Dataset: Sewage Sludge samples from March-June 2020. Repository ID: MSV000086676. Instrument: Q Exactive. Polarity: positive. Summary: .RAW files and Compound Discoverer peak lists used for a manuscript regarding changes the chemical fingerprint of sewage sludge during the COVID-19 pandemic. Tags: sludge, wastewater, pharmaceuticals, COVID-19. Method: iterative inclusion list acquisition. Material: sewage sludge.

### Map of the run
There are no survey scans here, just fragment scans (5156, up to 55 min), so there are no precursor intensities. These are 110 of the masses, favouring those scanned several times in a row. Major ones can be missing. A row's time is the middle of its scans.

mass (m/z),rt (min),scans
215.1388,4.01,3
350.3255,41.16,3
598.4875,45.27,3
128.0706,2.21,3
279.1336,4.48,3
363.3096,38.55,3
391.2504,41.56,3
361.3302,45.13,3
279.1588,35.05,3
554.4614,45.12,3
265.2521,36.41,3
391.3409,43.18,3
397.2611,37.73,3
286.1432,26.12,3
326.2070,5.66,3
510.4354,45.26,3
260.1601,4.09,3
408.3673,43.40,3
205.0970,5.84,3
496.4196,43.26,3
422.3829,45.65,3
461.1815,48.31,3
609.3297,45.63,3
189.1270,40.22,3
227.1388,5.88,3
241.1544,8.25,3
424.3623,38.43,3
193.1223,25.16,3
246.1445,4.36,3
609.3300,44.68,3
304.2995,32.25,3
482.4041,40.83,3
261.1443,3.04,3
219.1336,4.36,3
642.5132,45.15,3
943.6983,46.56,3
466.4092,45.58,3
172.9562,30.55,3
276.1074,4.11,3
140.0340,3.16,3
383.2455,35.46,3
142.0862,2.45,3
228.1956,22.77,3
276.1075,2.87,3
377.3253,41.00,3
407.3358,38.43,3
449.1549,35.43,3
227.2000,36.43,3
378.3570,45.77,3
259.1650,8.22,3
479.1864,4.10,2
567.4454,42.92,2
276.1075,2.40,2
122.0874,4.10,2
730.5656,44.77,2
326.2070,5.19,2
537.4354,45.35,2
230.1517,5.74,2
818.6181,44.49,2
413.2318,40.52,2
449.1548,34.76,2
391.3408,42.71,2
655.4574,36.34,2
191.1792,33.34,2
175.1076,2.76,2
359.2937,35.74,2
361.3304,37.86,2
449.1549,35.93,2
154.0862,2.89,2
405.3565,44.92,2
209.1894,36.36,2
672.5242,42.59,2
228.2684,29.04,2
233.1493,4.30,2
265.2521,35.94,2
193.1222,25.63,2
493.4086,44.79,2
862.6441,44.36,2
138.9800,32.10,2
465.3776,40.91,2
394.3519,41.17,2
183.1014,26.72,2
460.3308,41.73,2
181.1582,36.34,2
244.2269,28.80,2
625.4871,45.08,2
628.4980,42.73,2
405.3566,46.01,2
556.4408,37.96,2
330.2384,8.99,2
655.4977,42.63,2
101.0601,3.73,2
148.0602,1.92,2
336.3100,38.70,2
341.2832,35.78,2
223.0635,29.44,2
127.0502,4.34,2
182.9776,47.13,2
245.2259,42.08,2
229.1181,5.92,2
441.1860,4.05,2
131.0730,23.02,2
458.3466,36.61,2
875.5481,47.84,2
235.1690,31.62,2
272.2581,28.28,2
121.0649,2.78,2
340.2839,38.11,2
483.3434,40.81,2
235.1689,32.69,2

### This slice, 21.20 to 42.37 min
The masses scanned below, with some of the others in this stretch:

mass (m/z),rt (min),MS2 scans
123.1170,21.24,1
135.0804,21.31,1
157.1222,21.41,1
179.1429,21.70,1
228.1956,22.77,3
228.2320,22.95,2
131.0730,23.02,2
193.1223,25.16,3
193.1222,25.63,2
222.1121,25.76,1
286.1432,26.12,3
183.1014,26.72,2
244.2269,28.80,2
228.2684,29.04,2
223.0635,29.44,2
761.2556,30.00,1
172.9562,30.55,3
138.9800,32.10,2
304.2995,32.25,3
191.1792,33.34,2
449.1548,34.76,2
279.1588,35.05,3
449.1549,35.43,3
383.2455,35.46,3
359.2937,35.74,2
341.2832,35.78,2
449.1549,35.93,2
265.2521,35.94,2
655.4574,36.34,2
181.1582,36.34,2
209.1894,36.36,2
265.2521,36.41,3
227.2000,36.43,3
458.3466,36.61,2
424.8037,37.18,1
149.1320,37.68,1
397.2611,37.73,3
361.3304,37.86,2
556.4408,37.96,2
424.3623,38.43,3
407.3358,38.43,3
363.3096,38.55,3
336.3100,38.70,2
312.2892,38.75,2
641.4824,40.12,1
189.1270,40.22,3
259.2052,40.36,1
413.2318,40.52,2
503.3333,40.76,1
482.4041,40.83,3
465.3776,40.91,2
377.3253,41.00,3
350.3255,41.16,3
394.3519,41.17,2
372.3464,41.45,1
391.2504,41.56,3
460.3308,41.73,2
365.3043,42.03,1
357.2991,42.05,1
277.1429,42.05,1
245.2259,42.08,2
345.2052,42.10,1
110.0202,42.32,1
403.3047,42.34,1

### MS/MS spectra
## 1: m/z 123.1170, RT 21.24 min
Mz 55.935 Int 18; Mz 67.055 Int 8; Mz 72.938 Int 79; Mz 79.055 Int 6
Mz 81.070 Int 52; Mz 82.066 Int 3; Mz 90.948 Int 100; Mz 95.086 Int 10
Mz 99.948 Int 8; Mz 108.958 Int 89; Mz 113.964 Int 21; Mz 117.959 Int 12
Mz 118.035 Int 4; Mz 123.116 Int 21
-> Best ion formula, uncertain: C9H15+. The call may need more than this one scan.

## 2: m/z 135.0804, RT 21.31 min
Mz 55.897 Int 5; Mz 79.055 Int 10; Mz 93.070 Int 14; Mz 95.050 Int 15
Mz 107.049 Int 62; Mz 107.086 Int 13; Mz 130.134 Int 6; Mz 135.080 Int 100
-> The ion is C9H11O+. Estimated probability 1.00.
Peak formulas, by exact mass: 79.055 = C6H7+; 93.070 = C7H9+; 95.050 = C6H7O+; 107.049 = C7H7O+; 107.086 = C8H11+; 135.080 = C9H11O+ (precursor)

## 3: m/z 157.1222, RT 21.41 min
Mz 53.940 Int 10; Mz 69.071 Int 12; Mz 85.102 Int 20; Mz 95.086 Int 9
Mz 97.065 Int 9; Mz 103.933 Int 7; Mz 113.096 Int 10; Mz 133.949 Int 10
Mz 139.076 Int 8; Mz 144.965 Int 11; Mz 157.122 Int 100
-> The ion is C9H17O2+. Estimated probability 0.96.
Peak formulas, by exact mass: 69.071 = C5H9+; 85.102 = C6H13+; 95.086 = C7H11+; 97.065 = C6H9O+; 113.096 = C7H13O+; 157.122 = C9H17O2+ (precursor)

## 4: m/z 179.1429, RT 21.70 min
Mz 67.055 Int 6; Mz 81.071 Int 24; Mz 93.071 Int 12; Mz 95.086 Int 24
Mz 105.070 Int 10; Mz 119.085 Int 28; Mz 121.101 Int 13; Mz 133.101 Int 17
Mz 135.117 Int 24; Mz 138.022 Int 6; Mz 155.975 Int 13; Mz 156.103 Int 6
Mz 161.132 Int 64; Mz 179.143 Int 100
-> The ion is C12H19O+. Estimated probability 1.00.
Peak formulas, by exact mass: 67.055 = C5H7+; 81.071 = C6H9+; 93.071 = C7H9+; 95.086 = C7H11+; 105.070 = C8H9+; 119.085 = C9H11+; 121.101 = C9H13+; 133.101 = C10H13+; 135.117 = C10H15+; 161.132 = C12H17+; 179.143 = C12H19O+ (precursor)

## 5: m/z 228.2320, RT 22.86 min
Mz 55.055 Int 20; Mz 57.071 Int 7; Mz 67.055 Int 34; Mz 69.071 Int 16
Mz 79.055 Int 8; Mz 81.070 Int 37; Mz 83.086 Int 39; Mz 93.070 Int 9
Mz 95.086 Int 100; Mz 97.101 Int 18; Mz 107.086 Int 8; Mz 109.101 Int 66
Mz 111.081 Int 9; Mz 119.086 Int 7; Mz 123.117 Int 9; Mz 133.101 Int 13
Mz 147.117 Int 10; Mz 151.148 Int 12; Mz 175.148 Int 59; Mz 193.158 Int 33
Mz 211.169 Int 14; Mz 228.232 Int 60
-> The ion is C14H30NO+. Estimated probability 0.97.
Peak formulas, by exact mass: 55.055 = C4H7+; 57.071 = C4H9+; 67.055 = C5H7+; 69.071 = C5H9+; 79.055 = C6H7+; 81.070 = C6H9+; 83.086 = C6H11+; 93.070 = C7H9+; 95.086 = C7H11+; 97.101 = C7H13+; 107.086 = C8H11+; 109.101 = C8H13+; 111.081 = C7H11O+; 123.117 = C9H15+; 151.148 = C11H19+; 228.232 = C14H30NO+ (precursor)

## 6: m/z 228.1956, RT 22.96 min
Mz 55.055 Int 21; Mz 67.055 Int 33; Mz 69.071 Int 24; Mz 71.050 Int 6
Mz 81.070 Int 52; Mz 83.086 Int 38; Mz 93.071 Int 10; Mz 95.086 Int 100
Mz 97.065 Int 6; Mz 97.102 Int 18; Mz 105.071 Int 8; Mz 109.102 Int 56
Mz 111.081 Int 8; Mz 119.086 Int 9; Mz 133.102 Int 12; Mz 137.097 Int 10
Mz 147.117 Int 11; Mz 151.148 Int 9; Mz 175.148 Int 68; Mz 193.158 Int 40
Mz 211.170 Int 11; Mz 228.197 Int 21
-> The ion is C13H26NO2+. Estimated probability 1.00.
Peak formulas, by exact mass: 55.055 = C4H7+; 67.055 = C5H7+; 69.071 = C5H9+; 71.050 = C4H7O+; 81.070 = C6H9+; 83.086 = C6H11+; 93.071 = C7H9+; 95.086 = C7H11+; 97.065 = C6H9O+; 97.102 = C7H13+; 105.071 = C8H9+; 109.102 = C8H13+; 111.081 = C7H11O+; 119.086 = C9H11+; 133.102 = C10H13+; 147.117 = C11H15+; 151.148 = C11H19+; 175.148 = C13H19+; 193.158 = C13H21O+; 211.170 = C13H23O2+; 228.197 = C13H26NO2+ (precursor)

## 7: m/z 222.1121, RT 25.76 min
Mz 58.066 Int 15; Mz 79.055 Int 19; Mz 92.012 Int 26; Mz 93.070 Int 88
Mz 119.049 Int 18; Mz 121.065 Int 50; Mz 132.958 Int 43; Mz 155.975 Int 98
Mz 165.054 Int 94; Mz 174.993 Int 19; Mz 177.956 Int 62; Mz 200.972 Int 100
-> Best ion formula, uncertain: C12H16NO3+. The call may need more than this one scan. Some main peaks are unassigned, so the spectrum may be mixed.

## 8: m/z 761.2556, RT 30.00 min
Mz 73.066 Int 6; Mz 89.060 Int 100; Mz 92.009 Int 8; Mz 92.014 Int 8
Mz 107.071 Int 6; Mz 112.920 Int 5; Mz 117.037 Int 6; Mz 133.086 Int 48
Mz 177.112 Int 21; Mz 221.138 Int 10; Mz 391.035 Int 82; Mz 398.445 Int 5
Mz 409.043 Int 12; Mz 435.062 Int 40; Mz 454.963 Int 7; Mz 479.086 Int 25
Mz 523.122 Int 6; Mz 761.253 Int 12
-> Low-mass fragments fit 133.086 C6H13O3+, 107.071 C4H11O3+, 89.060 C4H9O2+.

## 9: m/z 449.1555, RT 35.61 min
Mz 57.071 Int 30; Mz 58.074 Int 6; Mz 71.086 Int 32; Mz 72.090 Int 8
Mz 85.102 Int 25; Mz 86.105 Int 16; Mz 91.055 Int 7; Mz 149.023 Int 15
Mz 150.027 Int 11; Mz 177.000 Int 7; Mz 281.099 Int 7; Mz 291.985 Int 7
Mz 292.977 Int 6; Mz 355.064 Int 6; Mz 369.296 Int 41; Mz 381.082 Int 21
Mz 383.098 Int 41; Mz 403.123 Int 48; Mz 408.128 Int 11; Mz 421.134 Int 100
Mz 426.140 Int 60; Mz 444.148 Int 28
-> Low-mass fragments fit 149.023 C8H5O3+, 91.055 C7H7+, 85.102 C6H13+, 71.086 C5H11+.

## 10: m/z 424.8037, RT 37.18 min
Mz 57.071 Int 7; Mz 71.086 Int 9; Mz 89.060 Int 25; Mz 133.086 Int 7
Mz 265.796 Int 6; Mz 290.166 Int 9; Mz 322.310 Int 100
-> Low-mass fragments fit 133.086 C6H13O3+, 89.060 C4H9O2+, 71.086 C5H11+.

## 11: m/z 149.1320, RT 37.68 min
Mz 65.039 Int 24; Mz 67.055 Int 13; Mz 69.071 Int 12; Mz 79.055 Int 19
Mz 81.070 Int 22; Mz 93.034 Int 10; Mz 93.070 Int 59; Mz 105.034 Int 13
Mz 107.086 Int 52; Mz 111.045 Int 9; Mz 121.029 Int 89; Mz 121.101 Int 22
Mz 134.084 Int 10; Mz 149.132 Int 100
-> The ion is C11H17+. Estimated probability 1.00.
Peak formulas, by exact mass: 65.039 = C5H5+; 67.055 = C5H7+; 69.071 = C5H9+; 79.055 = C6H7+; 81.070 = C6H9+; 93.070 = C7H9+; 107.086 = C8H11+; 121.101 = C9H13+; 149.132 = C11H17+ (precursor)

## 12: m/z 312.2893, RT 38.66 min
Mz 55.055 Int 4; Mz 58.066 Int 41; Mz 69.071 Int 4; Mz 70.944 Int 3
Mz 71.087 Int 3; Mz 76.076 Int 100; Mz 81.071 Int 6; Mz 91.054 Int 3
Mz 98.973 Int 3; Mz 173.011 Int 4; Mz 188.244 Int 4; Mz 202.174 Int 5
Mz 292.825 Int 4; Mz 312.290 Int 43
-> Tentatively the lipid FA 16:1 amide of isopropanolamine (C19H37NO2, [M+H]+). This scan alone may not settle the call. Estimated probability 0.64.
Peak formulas, by exact mass: 58.066 = C3H8N+; 69.071 = C5H9+; 76.076 = C3H10NO+; 81.071 = C6H9+; 312.290 = C19H38NO2+ (precursor)

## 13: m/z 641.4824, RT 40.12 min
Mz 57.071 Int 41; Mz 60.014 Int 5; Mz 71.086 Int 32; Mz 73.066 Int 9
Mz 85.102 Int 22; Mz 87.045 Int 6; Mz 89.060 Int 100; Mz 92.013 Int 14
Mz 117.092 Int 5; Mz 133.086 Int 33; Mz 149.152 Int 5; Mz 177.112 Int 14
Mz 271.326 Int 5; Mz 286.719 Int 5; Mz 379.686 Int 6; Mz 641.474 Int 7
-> C33H69O11+; most likely C33H68O11 as [M+H]+. No structure assigned. Estimated probability 0.97.
Peak formulas, by exact mass: 57.071 = C4H9+; 71.086 = C5H11+; 73.066 = C4H9O+; 85.102 = C6H13+; 87.045 = C4H7O2+; 89.060 = C4H9O2+; 117.092 = C6H13O2+; 133.086 = C6H13O3+; 177.112 = C8H17O4+

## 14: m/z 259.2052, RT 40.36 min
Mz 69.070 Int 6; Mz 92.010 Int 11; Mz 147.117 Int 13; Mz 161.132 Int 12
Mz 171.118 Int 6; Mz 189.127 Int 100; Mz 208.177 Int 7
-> The ion is C18H27O+. Estimated probability 1.00.
Peak formulas, by exact mass: 69.070 = C5H9+; 147.117 = C11H15+; 161.132 = C12H17+; 171.118 = C13H15+; 189.127 = C13H17O+

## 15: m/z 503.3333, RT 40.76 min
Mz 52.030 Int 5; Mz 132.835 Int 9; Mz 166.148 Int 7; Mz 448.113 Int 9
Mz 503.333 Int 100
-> The ion is C25H52KO7+. This ion alone may not settle the call.

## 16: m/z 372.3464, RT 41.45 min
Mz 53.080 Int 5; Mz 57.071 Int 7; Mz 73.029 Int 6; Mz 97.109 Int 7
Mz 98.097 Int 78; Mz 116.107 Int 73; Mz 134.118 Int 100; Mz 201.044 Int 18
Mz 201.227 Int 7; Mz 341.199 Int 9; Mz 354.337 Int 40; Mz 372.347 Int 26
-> C22H46NO3+; most likely C22H45NO3 as [M+H]+. No structure assigned. Estimated probability 0.98.
Possible structures for C22H45NO3 [M+H]+ (probability): N,N-bis(2-hydroxypropyl)hexadecanamide, CCCCCCCCCCCCCCCC(=O)N(CC(C)O)CC(C)O, p=0.47; something else, p=0.53
Peak formulas, by exact mass: 57.071 = C4H9+; 73.029 = C3H5O2+; 98.097 = C6H12N+; 116.107 = C6H14NO+; 134.118 = C6H16NO2+; 354.337 = C22H44NO2+; 372.347 = C22H46NO3+ (precursor)

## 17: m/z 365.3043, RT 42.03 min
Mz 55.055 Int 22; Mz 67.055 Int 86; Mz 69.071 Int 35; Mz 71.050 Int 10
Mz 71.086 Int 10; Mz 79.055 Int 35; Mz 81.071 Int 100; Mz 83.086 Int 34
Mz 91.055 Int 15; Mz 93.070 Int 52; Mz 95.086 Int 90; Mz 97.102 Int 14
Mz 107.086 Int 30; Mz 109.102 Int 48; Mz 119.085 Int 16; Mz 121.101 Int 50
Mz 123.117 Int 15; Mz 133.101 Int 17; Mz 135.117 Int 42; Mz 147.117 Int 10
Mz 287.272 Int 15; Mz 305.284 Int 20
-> The ion is C23H41O3+. Estimated probability 1.00.
Peak formulas, by exact mass: 55.055 = C4H7+; 67.055 = C5H7+; 69.071 = C5H9+; 71.050 = C4H7O+; 71.086 = C5H11+; 79.055 = C6H7+; 81.071 = C6H9+; 83.086 = C6H11+; 91.055 = C7H7+; 93.070 = C7H9+; 95.086 = C7H11+; 97.102 = C7H13+; 107.086 = C8H11+; 109.102 = C8H13+; 119.085 = C9H11+; 121.101 = C9H13+; 123.117 = C9H15+; 133.101 = C10H13+; 135.117 = C10H15+; 147.117 = C11H15+; 305.284 = C21H37O+

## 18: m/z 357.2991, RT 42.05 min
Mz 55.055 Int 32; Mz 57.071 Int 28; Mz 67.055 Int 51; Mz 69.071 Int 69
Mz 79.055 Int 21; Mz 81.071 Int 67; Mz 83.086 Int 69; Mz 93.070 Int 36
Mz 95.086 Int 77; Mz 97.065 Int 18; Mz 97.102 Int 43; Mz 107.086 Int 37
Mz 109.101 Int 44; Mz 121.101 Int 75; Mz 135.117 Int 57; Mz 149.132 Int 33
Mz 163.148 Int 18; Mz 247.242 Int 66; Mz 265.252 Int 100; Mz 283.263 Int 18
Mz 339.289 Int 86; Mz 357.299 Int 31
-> [M+H]+ of MG 18:1, C21H40O4; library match, given at the level the spectrum supports.
Peak formulas, by exact mass: 55.055 = C4H7+; 57.071 = C4H9+; 67.055 = C5H7+; 69.071 = C5H9+; 79.055 = C6H7+; 81.071 = C6H9+; 83.086 = C6H11+; 93.070 = C7H9+; 95.086 = C7H11+; 97.065 = C6H9O+; 97.102 = C7H13+; 107.086 = C8H11+; 109.101 = C8H13+; 121.101 = C9H13+; 135.117 = C10H15+; 149.132 = C11H17+; 163.148 = C12H19+; 247.242 = C18H31+; 339.289 = C21H39O3+; 357.299 = C21H41O4+ (precursor)

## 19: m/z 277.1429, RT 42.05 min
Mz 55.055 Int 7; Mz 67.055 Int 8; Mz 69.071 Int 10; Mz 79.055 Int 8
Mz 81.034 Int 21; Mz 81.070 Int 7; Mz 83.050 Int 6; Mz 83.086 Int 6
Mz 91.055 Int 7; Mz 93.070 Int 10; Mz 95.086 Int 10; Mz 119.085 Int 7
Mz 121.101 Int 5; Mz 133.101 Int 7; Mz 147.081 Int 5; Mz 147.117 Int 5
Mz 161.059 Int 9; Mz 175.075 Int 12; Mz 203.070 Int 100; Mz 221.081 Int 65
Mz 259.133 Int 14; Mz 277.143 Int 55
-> The ion is C16H21O4+. Estimated probability 0.99.
Peak formulas, by exact mass: 55.055 = C4H7+; 67.055 = C5H7+; 69.071 = C5H9+; 79.055 = C6H7+; 81.034 = C5H5O+; 81.070 = C6H9+; 83.050 = C5H7O+; 83.086 = C6H11+; 91.055 = C7H7+; 93.070 = C7H9+; 95.086 = C7H11+; 119.085 = C9H11+; 121.101 = C9H13+; 133.101 = C10H13+; 147.081 = C10H11O+; 147.117 = C11H15+; 161.059 = C10H9O2+; 175.075 = C11H11O2+; 203.070 = C12H11O3+; 221.081 = C12H13O4+; 259.133 = C16H19O3+; 277.143 = C16H21O4+ (precursor)

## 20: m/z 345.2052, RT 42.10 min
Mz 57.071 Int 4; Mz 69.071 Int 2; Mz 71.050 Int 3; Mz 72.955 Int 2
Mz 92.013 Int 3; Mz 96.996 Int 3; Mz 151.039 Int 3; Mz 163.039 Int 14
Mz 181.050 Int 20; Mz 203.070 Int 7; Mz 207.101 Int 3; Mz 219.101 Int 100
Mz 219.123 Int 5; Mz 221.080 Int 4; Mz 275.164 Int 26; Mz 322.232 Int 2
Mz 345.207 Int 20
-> The ion is C21H29O4+. Estimated probability 0.96.
Peak formulas, by exact mass: 163.039 = C9H7O3+; 181.050 = C9H9O4+; 203.070 = C12H11O3+; 219.101 = C13H15O3+; 275.164 = C17H23O3+; 345.207 = C21H29O4+ (precursor)

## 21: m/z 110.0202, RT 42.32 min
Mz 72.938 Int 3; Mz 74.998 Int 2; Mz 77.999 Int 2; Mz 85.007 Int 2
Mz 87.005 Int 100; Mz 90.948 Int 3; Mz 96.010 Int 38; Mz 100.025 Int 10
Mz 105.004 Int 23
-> Reads as inorganic or metal-containing ion. Estimated probability 0.92.

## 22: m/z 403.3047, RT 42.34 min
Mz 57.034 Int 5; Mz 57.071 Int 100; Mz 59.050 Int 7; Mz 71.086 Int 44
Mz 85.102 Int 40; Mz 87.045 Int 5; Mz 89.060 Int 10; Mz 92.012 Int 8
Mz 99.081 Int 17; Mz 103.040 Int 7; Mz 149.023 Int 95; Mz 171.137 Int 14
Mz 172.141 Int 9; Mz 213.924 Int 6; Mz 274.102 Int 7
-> C22H43O6+; most likely C22H42O6 as [M+H]+. No structure assigned. Estimated probability 0.92.
Possible structures for C22H42O6 [M+H]+ (probability): Span 40, CCCCCCCCCCCCCCCC(=O)OCC(O)C1OCC(O)C1O, p=0.05; dinonan-3-yl (2R,3R)-2,3-dihydroxybutanedioate, CCCCCCC(CC)OC(=O)C(O)C(O)C(=O)OC(CC)CCCCCC, p=0.04; bis(7-methyloctyl) 2,3-dihydroxybutanedioate, CC(C)CCCCCCOC(=O)C(O)C(O)C(=O)OCCCCCCC(C)C, p=0.03; something else, p=0.88
Peak formulas, by exact mass: 57.034 = C3H5O+; 57.071 = C4H9+; 59.050 = C3H7O+; 71.086 = C5H11+; 85.102 = C6H13+; 87.045 = C4H7O2+; 99.081 = C6H11O+; 103.040 = C4H7O3+

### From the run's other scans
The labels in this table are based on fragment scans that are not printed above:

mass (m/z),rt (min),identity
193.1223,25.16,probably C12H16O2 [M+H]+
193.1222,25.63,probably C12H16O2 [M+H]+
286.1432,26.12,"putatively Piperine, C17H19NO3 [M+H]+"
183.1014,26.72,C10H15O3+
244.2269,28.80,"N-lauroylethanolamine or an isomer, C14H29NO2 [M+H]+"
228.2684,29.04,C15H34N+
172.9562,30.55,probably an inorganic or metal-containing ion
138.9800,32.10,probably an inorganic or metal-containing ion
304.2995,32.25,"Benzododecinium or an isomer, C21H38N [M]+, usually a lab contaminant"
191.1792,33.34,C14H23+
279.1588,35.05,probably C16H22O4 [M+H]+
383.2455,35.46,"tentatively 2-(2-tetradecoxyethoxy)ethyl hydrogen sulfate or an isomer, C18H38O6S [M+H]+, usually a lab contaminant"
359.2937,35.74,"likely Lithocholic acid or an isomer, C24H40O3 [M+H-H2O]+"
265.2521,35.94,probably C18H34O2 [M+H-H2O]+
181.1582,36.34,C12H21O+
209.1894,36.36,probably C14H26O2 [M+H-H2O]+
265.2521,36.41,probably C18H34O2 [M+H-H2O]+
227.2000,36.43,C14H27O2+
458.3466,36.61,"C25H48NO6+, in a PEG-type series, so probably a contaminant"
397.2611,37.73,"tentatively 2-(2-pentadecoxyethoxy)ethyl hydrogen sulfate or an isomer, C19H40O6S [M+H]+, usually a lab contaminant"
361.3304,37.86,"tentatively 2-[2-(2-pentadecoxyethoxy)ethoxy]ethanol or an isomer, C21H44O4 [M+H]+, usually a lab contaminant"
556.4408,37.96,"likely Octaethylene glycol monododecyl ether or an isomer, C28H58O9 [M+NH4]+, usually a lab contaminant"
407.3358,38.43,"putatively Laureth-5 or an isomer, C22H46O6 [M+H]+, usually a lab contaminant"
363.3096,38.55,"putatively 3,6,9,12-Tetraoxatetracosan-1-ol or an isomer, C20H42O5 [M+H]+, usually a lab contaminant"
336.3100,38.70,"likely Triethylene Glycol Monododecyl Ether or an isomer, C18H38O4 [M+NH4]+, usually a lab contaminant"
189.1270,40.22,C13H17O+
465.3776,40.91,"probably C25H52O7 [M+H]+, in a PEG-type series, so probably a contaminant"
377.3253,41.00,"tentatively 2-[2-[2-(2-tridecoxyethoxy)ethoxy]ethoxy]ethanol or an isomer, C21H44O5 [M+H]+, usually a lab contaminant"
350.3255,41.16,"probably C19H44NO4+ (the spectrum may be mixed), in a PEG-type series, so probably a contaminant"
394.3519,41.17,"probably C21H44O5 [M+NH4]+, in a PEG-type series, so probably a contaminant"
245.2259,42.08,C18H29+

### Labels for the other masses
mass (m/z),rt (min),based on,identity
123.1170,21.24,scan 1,tentatively C9H15+
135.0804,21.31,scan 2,C9H11O+
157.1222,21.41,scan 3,C9H17O2+
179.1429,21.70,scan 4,C12H19O+
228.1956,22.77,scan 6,C13H26NO2+
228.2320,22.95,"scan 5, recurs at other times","C14H30NO+ (perhaps background, or a peak's tail)"
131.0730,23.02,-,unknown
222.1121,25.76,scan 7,tentatively C12H16NO3+ (the spectrum may be mixed)
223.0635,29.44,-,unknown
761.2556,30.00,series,"probably an ethoxylated polymer, one of a series 44.026 Da apart in neutral mass"
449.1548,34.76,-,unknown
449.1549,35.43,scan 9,unknown
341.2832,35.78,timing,probably [M+H-2H2O]+ of the molecule that gives 359.2937 (likely Lithocholic acid or an isomer)
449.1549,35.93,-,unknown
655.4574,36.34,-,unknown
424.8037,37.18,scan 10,unknown
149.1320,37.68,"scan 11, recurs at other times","C11H17+ (perhaps background, or a peak's tail)"
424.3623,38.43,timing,"probably [M+NH4]+ of the molecule that gives 407.3358 (putatively Laureth-5 or an isomer), usually a lab contaminant"
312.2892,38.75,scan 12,"tentatively FA 16:1 amide of isopropanolamine, C19H37NO2 [M+H]+"
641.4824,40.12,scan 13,"probably C33H68O11 [M+H]+, in a PEG-type series, so probably a contaminant"
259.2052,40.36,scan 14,C18H27O+
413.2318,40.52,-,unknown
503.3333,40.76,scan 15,probably C25H52KO7+
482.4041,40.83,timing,"probably [M+NH4]+ of the molecule that gives 465.3776 (C25H52O7), in a PEG-type series, so probably a contaminant"
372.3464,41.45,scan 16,probably C22H45NO3 [M+H]+
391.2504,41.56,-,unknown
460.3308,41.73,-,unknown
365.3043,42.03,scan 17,C23H41O3+
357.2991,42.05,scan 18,"putatively MG 18:1, C21H40O4 [M+H]+"
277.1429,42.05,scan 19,C16H21O4+
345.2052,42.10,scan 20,C21H29O4+
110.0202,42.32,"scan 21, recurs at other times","probably an inorganic or metal-containing ion (perhaps background, or a peak's tail)"
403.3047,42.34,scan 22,probably C22H42O6 [M+H]+

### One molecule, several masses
- At 35.74 min, 2 masses probably come from one molecule, likely Lithocholic acid or an isomer (C24H40O3): 359.2937 [M+H-H2O]+ and 341.2832 [M+H-2H2O]+.
- At 38.43 min, 2 masses probably come from one molecule, putatively Laureth-5 or an isomer (C22H46O6), usually a lab contaminant: 407.3358 [M+H]+ and 424.3623 [M+NH4]+.
- At 40.91 min, 2 masses probably come from one molecule, C25H52O7, in a PEG-type series, so probably a contaminant: 465.3776 [M+H]+ and 482.4041 [M+NH4]+.